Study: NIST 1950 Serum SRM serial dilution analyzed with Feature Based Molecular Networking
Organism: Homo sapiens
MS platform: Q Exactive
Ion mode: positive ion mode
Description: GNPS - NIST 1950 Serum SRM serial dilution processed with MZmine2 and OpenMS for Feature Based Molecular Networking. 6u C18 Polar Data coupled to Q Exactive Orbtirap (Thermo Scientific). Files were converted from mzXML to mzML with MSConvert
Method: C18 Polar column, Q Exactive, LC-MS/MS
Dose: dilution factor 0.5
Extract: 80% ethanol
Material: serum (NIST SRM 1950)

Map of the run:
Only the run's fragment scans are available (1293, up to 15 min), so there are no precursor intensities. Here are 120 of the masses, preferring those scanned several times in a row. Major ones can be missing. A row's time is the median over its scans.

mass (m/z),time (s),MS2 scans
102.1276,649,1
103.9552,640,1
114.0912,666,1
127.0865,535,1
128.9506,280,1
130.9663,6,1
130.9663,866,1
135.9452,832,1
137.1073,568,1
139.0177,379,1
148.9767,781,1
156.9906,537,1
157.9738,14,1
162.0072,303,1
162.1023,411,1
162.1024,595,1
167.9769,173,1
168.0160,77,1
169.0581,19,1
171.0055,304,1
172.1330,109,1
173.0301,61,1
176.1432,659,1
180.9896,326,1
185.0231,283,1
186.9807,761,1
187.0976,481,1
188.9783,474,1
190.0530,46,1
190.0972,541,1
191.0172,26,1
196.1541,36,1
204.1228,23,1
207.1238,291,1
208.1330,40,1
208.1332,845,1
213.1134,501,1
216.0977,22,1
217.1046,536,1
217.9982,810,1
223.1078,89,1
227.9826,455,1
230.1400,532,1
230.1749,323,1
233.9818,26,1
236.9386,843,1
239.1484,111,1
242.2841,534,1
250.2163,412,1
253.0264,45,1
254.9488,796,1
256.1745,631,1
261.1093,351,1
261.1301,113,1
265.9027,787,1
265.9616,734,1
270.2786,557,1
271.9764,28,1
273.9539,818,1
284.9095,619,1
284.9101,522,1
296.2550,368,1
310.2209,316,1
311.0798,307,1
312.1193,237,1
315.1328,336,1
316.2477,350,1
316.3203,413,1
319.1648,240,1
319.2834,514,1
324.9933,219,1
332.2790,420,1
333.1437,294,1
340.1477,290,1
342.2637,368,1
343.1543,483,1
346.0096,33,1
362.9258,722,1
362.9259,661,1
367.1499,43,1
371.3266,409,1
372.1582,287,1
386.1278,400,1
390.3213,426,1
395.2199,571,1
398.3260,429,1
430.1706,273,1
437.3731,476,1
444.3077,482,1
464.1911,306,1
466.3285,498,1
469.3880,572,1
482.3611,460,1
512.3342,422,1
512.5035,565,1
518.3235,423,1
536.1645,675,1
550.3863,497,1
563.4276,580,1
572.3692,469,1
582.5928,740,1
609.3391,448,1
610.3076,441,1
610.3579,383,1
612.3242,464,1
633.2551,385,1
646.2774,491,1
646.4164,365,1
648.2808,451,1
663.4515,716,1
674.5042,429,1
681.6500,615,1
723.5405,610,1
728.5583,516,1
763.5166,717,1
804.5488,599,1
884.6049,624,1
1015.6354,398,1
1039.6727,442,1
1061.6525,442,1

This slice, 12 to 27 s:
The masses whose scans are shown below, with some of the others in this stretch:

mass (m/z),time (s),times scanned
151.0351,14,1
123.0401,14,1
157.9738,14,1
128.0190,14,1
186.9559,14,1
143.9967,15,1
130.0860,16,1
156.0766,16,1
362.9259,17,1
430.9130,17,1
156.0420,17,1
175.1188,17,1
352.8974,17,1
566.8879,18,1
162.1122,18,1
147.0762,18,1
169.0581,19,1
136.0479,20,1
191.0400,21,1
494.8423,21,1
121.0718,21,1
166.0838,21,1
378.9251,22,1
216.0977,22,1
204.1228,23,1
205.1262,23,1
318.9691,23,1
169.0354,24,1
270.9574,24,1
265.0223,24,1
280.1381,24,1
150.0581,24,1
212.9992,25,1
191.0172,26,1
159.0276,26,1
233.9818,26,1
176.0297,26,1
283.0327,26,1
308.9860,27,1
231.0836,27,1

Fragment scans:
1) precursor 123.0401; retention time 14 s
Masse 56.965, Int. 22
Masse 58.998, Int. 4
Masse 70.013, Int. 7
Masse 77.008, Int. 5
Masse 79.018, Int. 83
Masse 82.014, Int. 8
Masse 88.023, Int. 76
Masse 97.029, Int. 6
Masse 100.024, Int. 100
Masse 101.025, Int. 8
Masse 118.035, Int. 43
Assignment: No formula scored well. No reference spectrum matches.

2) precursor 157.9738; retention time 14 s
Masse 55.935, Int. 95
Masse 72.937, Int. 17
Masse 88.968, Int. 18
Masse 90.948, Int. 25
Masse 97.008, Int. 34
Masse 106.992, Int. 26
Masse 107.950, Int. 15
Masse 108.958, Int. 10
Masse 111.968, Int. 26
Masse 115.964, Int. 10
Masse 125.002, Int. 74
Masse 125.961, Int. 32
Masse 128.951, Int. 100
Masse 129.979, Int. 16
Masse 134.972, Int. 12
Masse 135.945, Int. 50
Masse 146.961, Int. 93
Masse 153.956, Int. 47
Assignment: Likely inorganic or metal-containing ion. Estimated probability 0.80.

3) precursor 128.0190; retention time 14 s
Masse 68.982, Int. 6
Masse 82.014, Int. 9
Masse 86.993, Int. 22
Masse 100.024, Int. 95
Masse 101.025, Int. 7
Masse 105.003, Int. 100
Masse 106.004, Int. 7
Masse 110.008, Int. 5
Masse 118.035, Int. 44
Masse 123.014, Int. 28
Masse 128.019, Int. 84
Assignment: Likely magnesium adduct ion: MgC3H6NO3+. Estimated probability 0.73.

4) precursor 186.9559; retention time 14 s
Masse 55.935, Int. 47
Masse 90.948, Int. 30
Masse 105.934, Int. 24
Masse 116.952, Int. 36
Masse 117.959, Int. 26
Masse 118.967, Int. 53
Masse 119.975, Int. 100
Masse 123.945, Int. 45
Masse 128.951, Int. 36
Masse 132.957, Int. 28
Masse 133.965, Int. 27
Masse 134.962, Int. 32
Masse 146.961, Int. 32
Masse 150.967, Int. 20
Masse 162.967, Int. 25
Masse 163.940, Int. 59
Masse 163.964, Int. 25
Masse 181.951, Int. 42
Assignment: Likely inorganic or metal-containing ion. Estimated probability 0.80.

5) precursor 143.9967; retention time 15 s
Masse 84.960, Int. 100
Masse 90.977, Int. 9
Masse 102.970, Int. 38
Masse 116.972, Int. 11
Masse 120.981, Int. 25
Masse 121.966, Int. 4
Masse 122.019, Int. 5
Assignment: Likely inorganic or metal-containing ion. Estimated probability 0.80.

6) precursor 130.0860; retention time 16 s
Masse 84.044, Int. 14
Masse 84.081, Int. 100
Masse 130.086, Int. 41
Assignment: [M+H]+ of C6H11NO2; best candidate, uncertain: Pipecolic acid, O=C(O)C1CCCCN1. Estimated probability 0.69. Likely class: Carboxylic acids and derivatives.
Ranked candidates for C6H11NO2 [M+H]+: Pipecolic acid, O=C(O)C1CCCCN1, p=0.69; something else, p=0.31
Peak formulas, by exact mass: m/z 130.086 precursor; m/z 84.081 C5H10N+; m/z 84.044 C4H6NO+

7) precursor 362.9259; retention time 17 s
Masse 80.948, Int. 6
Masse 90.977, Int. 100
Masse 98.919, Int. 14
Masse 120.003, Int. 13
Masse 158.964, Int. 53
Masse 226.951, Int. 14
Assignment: Likely salt cluster ion. Estimated probability 0.94.

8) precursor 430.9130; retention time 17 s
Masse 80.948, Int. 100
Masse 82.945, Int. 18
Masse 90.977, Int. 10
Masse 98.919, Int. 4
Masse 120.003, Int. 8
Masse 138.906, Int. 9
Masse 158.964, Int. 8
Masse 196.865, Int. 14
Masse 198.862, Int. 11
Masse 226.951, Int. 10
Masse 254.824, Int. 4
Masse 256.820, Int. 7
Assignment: Likely salt cluster ion. Estimated probability 0.80.

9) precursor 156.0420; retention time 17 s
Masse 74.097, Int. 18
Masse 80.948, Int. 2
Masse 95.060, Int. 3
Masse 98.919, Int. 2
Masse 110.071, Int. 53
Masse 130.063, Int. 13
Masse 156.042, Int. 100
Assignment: No formula scored well. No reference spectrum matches.

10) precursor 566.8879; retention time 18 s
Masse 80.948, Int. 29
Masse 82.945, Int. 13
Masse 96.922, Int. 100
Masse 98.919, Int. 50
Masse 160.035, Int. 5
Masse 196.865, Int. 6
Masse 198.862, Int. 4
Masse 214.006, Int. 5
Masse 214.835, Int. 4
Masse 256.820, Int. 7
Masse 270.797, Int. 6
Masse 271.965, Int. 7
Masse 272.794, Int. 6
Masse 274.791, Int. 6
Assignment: Likely salt cluster ion. Estimated probability 0.80.

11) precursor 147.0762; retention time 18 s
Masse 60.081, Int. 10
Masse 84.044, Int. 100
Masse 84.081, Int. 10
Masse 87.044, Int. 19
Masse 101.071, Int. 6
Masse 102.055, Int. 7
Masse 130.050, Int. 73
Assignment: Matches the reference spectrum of Glutamine. Formula C5H10N2O3, ion [M+H]+, structure C(=O)(O)C(N)CCC(=N)O. Belongs to Organic acids and derivatives > Carboxylic acids and derivatives.
Peak formulas, by exact mass: m/z 130.050 C5H8NO3+; m/z 102.055 C4H8NO2+; m/z 101.071 C4H9N2O+; m/z 84.044 C4H6NO+

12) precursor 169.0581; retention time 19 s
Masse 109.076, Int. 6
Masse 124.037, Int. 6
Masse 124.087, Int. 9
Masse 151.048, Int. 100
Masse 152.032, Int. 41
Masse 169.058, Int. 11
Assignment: Comes out with scan 11, and the two masses fit one molecule, C5H10N2O3, as [M+H]+ there and [M+Na]+ here. Best structure, with high confidence: Glutamine, NC(=O)CCC(N)C(=O)O (C5H10N2O3, [M+Na]+). Estimated probability 0.93. Likely class: Carboxylic acids and derivatives.
Ranked candidates for C5H10N2O3 [M+Na]+: Glutamine, NC(=O)CCC(N)C(=O)O, p=0.93; something else, p=0.07
Peak formulas, by exact mass: m/z 169.058 precursor; m/z 152.032 C5H7NNaO3+; m/z 151.048 C5H8N2NaO2+; m/z 124.037 C4H7NNaO2+

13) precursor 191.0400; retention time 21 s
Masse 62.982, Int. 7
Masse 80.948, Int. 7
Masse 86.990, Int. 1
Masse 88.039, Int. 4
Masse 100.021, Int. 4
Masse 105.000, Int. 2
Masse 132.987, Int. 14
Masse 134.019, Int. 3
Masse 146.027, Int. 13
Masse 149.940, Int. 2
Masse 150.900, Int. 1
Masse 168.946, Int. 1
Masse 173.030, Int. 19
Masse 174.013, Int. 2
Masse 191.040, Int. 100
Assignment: Comes out with scan 11, and the two masses fit one molecule, C5H10N2O3, as [M+H]+ there and [M+2Na-H]+ here. Without that clue: Neutral losses: NH3 to 174.013, H2O to 173.030. No formula scored well. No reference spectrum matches.

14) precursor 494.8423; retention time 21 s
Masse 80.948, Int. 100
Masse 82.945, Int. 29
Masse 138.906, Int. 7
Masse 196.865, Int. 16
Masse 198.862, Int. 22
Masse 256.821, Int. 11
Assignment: Likely inorganic or metal-containing ion. Estimated probability 0.80.

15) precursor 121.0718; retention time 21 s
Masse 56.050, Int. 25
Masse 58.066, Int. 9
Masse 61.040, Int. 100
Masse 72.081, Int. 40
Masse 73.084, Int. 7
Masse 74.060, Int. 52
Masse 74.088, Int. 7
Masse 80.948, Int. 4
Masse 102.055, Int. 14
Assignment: Best ion formula, uncertain: C2H9N4O2+. This spectrum alone may not be enough to confirm it.

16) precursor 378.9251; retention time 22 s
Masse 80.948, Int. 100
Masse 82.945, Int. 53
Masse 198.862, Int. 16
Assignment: Likely inorganic or metal-containing ion. Estimated probability 0.80.

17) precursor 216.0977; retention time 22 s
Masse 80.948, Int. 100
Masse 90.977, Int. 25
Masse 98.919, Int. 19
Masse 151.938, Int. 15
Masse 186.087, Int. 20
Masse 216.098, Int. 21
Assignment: Best ion formula, uncertain: C8H14N3O4+. This spectrum alone may not be enough to confirm it. Some main peaks are unassigned, so the spectrum may be mixed.

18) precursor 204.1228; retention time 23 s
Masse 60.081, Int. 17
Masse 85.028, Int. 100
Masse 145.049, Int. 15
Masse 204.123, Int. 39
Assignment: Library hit: Acetylcarnitine; C9H18NO4; [M]+; CC(=O)OC(CC(=O)O)C[N+](C)(C)C. Shorthand CAR 2:0.
Peak formulas, by exact mass: m/z 204.123 precursor; m/z 145.049 C6H9O4+ (piece *CC(CC(=O)O)OC(C)=O); m/z 85.028 C4H5O2+ acylcarnitine marker; m/z 60.081 C3H10N+ protonated trimethylamine

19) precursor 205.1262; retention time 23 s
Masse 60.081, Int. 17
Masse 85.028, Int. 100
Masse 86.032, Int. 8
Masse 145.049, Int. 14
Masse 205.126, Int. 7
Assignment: Ion formula C9H18NO4+; adduct and structure open. Estimated probability 0.98. Likely class: Carboxylic acids and derivatives. The selected precursor is its M+1 isotope peak.

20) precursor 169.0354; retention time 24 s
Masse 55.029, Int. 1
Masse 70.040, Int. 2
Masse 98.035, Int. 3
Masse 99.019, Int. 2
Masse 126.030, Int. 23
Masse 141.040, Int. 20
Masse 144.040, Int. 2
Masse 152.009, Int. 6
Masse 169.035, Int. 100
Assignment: Neutral formula C5H4N4O3 ([M+H]+); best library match Uric acid, SMILES O=c1[nH]c(=O)c2[nH]c(=O)[nH]c2[nH]1.
Peak formulas, by exact mass: m/z 169.035 precursor; m/z 141.040 C4H5N4O2+; m/z 126.030 C4H4N3O2+; m/z 99.019 C3H3N2O2+; m/z 98.035 C3H4N3O+

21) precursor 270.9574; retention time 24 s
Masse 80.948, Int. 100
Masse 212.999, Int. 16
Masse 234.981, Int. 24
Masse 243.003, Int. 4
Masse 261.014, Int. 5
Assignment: Likely inorganic or metal-containing ion. Estimated probability 0.80.

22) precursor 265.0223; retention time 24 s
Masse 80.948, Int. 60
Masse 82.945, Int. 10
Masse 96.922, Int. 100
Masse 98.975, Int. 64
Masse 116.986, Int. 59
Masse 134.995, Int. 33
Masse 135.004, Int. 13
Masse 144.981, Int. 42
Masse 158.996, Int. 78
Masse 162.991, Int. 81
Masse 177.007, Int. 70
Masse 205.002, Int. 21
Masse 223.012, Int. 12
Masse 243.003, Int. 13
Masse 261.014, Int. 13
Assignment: Likely calcium adduct ion: CaC7H13O8+. Estimated probability 0.51.

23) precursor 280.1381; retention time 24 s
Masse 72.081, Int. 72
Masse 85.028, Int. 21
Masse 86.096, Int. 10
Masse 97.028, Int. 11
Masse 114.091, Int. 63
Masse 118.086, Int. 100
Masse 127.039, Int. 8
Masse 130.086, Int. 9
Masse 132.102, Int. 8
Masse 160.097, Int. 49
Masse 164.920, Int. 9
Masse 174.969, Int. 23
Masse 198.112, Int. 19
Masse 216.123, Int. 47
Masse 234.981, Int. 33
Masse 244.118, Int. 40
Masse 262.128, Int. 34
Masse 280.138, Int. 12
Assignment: C11H22NO7+; most likely C11H21NO7 as [M+H]+. No structure assigned. Estimated probability 0.96. Likely class: Carboxylic acids and derivatives.
Ranked candidates for C11H21NO7 [M+H]+: CC(C)C(NC(C=O)C(O)C(O)C(O)CO)C(=O)O, p=0.15; N-(1-deoxy-fructopyranos-1-yl)-valine betaine, CC(C)C(NCC1(O)OCC(O)C(O)C1O)C(=O)O, p=0.10; CC(C)C(NCC(=O)C(O)C(O)C(O)CO)C(=O)O, p=0.07; N-(1-Deoxy-1-fructosyl)valine, CC(C)C(NCC1(O)OC(CO)C(O)C1O)C(=O)O, p=0.05; CC(C)C(NC1OC(CO)C(O)C(O)C1O)C(=O)O, p=0.04; something else, p=0.59
Peak formulas, by exact mass: m/z 280.138 precursor; m/z 262.128 C11H20NO6+; m/z 244.118 C11H18NO5+; m/z 216.123 C10H18NO4+; m/z 198.112 C10H16NO3+; m/z 160.097 C7H14NO3+; m/z 132.102 C6H14NO2+; m/z 130.086 C6H12NO2+; m/z 127.039 C6H7O3+; m/z 118.086 C5H12NO2+; m/z 114.091 C6H12NO+; m/z 97.028 C5H5O2+; m/z 86.096 C5H12N+; m/z 85.028 C4H5O2+; m/z 72.081 C4H10N+

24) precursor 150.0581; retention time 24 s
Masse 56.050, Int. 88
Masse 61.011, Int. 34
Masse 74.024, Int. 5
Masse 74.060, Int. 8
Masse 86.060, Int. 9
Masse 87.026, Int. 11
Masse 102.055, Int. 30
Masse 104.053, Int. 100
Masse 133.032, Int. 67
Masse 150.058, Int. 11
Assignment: C5H11NO2S, seen as [M+H]+. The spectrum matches Methionine, CSCCC(N)C(=O)O (MSI level 2). Belongs to Organic acids and derivatives > Carboxylic acids and derivatives.
Peak formulas, by exact mass: m/z 150.058 precursor; m/z 133.032 C5H9O2S+; m/z 104.053 C4H10NS+; m/z 102.055 C4H8NO2+; m/z 87.026 C4H7S+; m/z 74.060 C3H8NO+; m/z 74.024 C2H4NO2+; m/z 61.011 C2H5S+; m/z 56.050 C3H6N+

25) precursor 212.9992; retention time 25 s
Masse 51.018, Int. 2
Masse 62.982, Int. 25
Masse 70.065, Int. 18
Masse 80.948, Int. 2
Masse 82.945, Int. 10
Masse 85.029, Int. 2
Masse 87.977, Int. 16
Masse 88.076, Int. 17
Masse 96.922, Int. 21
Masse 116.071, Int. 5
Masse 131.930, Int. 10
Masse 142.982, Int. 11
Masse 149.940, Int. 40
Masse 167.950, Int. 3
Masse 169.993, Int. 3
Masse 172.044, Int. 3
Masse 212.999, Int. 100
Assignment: Appears at about the same time as scan 20, and the two masses fit one molecule, C5H4N4O3, as [M+H]+ there and [M+2Na-H]+ here. Going by this scan only: Likely inorganic or metal-containing ion. Estimated probability 0.80.

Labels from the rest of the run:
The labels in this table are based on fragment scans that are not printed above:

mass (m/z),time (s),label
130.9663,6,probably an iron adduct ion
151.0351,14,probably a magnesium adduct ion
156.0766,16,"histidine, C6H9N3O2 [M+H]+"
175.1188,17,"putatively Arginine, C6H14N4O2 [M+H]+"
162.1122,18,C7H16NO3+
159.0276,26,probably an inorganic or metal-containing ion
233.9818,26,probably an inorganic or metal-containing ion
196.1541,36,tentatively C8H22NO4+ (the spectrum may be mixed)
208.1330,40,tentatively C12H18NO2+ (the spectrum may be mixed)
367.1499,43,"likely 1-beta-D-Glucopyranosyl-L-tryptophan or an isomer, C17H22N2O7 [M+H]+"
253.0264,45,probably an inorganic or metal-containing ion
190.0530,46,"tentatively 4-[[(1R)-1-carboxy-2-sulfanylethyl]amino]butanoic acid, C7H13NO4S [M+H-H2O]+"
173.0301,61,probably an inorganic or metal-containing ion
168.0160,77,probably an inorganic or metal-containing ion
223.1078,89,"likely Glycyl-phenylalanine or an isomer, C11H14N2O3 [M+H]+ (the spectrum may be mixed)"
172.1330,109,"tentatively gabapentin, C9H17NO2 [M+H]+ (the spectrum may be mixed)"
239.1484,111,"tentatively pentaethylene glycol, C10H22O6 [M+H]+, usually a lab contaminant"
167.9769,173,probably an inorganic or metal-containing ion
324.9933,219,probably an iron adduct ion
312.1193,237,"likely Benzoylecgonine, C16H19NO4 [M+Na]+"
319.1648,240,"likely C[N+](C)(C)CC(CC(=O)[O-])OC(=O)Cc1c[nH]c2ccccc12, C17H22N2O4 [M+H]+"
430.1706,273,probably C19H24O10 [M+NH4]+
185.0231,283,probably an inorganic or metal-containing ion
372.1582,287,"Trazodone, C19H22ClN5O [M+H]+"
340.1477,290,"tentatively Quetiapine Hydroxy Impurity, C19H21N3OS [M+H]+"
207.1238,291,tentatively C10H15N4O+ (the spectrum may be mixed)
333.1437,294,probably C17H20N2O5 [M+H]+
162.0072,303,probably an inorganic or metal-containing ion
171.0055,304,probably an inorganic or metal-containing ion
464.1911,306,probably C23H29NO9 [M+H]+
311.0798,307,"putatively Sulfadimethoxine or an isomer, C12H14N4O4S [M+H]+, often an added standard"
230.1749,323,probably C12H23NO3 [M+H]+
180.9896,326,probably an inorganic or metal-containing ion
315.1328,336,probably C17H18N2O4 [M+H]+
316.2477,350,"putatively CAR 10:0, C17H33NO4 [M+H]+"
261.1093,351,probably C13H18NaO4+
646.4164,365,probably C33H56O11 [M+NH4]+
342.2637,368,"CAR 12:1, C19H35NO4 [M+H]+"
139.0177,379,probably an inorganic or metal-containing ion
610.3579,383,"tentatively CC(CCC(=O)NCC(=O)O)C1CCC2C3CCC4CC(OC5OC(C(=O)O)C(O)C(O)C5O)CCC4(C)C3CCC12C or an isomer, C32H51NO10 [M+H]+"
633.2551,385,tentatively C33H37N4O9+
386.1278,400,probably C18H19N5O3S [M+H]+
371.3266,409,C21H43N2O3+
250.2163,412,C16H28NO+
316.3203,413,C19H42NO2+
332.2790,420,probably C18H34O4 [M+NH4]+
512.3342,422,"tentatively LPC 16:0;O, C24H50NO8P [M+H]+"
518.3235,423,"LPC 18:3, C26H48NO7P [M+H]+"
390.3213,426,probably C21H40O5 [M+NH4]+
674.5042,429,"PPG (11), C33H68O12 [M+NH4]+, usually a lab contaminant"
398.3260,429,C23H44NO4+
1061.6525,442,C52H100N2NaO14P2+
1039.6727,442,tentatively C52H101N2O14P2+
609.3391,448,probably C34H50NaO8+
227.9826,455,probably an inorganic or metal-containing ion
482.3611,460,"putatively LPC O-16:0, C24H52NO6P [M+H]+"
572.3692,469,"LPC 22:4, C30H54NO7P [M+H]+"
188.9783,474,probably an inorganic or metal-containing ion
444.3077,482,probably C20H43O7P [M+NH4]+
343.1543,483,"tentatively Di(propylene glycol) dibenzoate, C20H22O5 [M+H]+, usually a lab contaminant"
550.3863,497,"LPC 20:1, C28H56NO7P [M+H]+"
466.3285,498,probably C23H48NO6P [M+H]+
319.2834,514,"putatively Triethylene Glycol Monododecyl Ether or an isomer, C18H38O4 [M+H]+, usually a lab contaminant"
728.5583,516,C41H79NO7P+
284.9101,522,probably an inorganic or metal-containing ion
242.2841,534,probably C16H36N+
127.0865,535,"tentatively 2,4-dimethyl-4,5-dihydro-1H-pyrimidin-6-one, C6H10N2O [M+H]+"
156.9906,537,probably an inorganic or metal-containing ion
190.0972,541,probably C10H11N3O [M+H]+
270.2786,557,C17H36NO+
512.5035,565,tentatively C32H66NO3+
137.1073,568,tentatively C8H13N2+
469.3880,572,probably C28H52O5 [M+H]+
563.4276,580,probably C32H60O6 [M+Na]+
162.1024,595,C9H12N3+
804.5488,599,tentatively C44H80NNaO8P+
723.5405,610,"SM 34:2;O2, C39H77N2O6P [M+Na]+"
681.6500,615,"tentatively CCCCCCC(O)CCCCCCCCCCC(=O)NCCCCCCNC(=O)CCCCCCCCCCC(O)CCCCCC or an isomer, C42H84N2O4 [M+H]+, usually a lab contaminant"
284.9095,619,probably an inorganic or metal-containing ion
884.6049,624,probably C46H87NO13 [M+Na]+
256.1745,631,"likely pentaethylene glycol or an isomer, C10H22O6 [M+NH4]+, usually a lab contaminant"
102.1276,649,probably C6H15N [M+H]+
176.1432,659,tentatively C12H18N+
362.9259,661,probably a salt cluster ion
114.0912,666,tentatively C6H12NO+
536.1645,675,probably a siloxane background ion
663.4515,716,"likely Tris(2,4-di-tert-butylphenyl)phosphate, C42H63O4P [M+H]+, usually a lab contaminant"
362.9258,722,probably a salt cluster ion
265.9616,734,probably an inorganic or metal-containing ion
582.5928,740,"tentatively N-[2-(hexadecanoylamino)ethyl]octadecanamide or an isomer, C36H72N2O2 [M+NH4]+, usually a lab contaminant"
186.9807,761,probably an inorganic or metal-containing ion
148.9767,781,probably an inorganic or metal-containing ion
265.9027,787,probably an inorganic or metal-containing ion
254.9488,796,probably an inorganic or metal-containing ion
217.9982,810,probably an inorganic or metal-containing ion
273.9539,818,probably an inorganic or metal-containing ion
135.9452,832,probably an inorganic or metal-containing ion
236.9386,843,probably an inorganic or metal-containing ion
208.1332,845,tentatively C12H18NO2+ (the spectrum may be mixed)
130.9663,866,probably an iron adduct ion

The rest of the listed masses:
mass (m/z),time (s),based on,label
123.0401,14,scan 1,not assigned
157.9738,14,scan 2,probably an inorganic or metal-containing ion
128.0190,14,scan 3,probably a magnesium adduct ion
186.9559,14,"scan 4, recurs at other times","probably an inorganic or metal-containing ion (perhaps background, or a peak's tail)"
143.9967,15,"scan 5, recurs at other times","probably an inorganic or metal-containing ion (perhaps background, or a peak's tail)"
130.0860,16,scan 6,"tentatively Pipecolic acid, C6H11NO2 [M+H]+"
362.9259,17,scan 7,probably a salt cluster ion
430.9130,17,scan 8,probably a salt cluster ion
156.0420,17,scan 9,not assigned
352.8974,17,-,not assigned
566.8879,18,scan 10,probably a salt cluster ion
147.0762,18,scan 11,"putatively Glutamine, C5H10N2O3 [M+H]+"
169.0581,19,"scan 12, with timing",probably [M+Na]+ of the molecule that gives 147.0762 (putatively Glutamine)
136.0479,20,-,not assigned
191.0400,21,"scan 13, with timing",probably [M+2Na-H]+ of the molecule that gives 147.0762 (putatively Glutamine)
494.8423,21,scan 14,probably an inorganic or metal-containing ion
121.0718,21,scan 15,tentatively C2H9N4O2+
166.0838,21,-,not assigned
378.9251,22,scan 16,probably an inorganic or metal-containing ion
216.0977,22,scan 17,tentatively C8H14N3O4+ (the spectrum may be mixed)
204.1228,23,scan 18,"putatively Acetylcarnitine, C9H18NO4 [M]+"
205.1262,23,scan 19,perhaps an isotope peak of C9H18NO4+
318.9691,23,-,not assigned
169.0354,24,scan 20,"putatively Uric acid, C5H4N4O3 [M+H]+"
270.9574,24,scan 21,probably an inorganic or metal-containing ion
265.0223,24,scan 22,probably a calcium adduct ion
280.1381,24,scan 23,probably C11H21NO7 [M+H]+
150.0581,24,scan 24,"putatively Methionine, C5H11NO2S [M+H]+"
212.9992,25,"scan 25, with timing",probably [M+2Na-H]+ of the molecule that gives 169.0354 (putatively Uric acid)
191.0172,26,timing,probably [M+Na]+ of the molecule that gives 169.0354 (putatively Uric acid)
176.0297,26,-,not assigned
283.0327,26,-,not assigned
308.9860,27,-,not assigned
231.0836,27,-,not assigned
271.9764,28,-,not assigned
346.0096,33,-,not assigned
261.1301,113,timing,"probably [M+Na]+ of the molecule that gives 239.1484 (tentatively pentaethylene glycol), usually a lab contaminant"
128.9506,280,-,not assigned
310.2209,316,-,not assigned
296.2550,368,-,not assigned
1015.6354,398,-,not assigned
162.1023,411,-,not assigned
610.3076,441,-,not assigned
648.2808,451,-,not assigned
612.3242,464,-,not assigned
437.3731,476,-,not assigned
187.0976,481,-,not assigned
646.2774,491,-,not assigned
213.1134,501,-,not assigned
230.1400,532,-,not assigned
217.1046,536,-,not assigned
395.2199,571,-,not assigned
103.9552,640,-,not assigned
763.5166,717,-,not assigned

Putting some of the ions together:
- At 18 s, 3 masses probably come from one molecule, putatively Glutamine (C5H10N2O3): 147.0762 [M+H]+, 169.0581 [M+Na]+ and 191.0400 [M+2Na-H]+.
- At 24 s, 3 masses probably come from one molecule, putatively Uric acid (C5H4N4O3): 169.0354 [M+H]+, 191.0172 [M+Na]+ and 212.9992 [M+2Na-H]+.
- At 111 s, 2 masses probably come from one molecule, tentatively pentaethylene glycol (C10H22O6), usually a lab contaminant: 239.1484 [M+H]+ and 261.1301 [M+Na]+.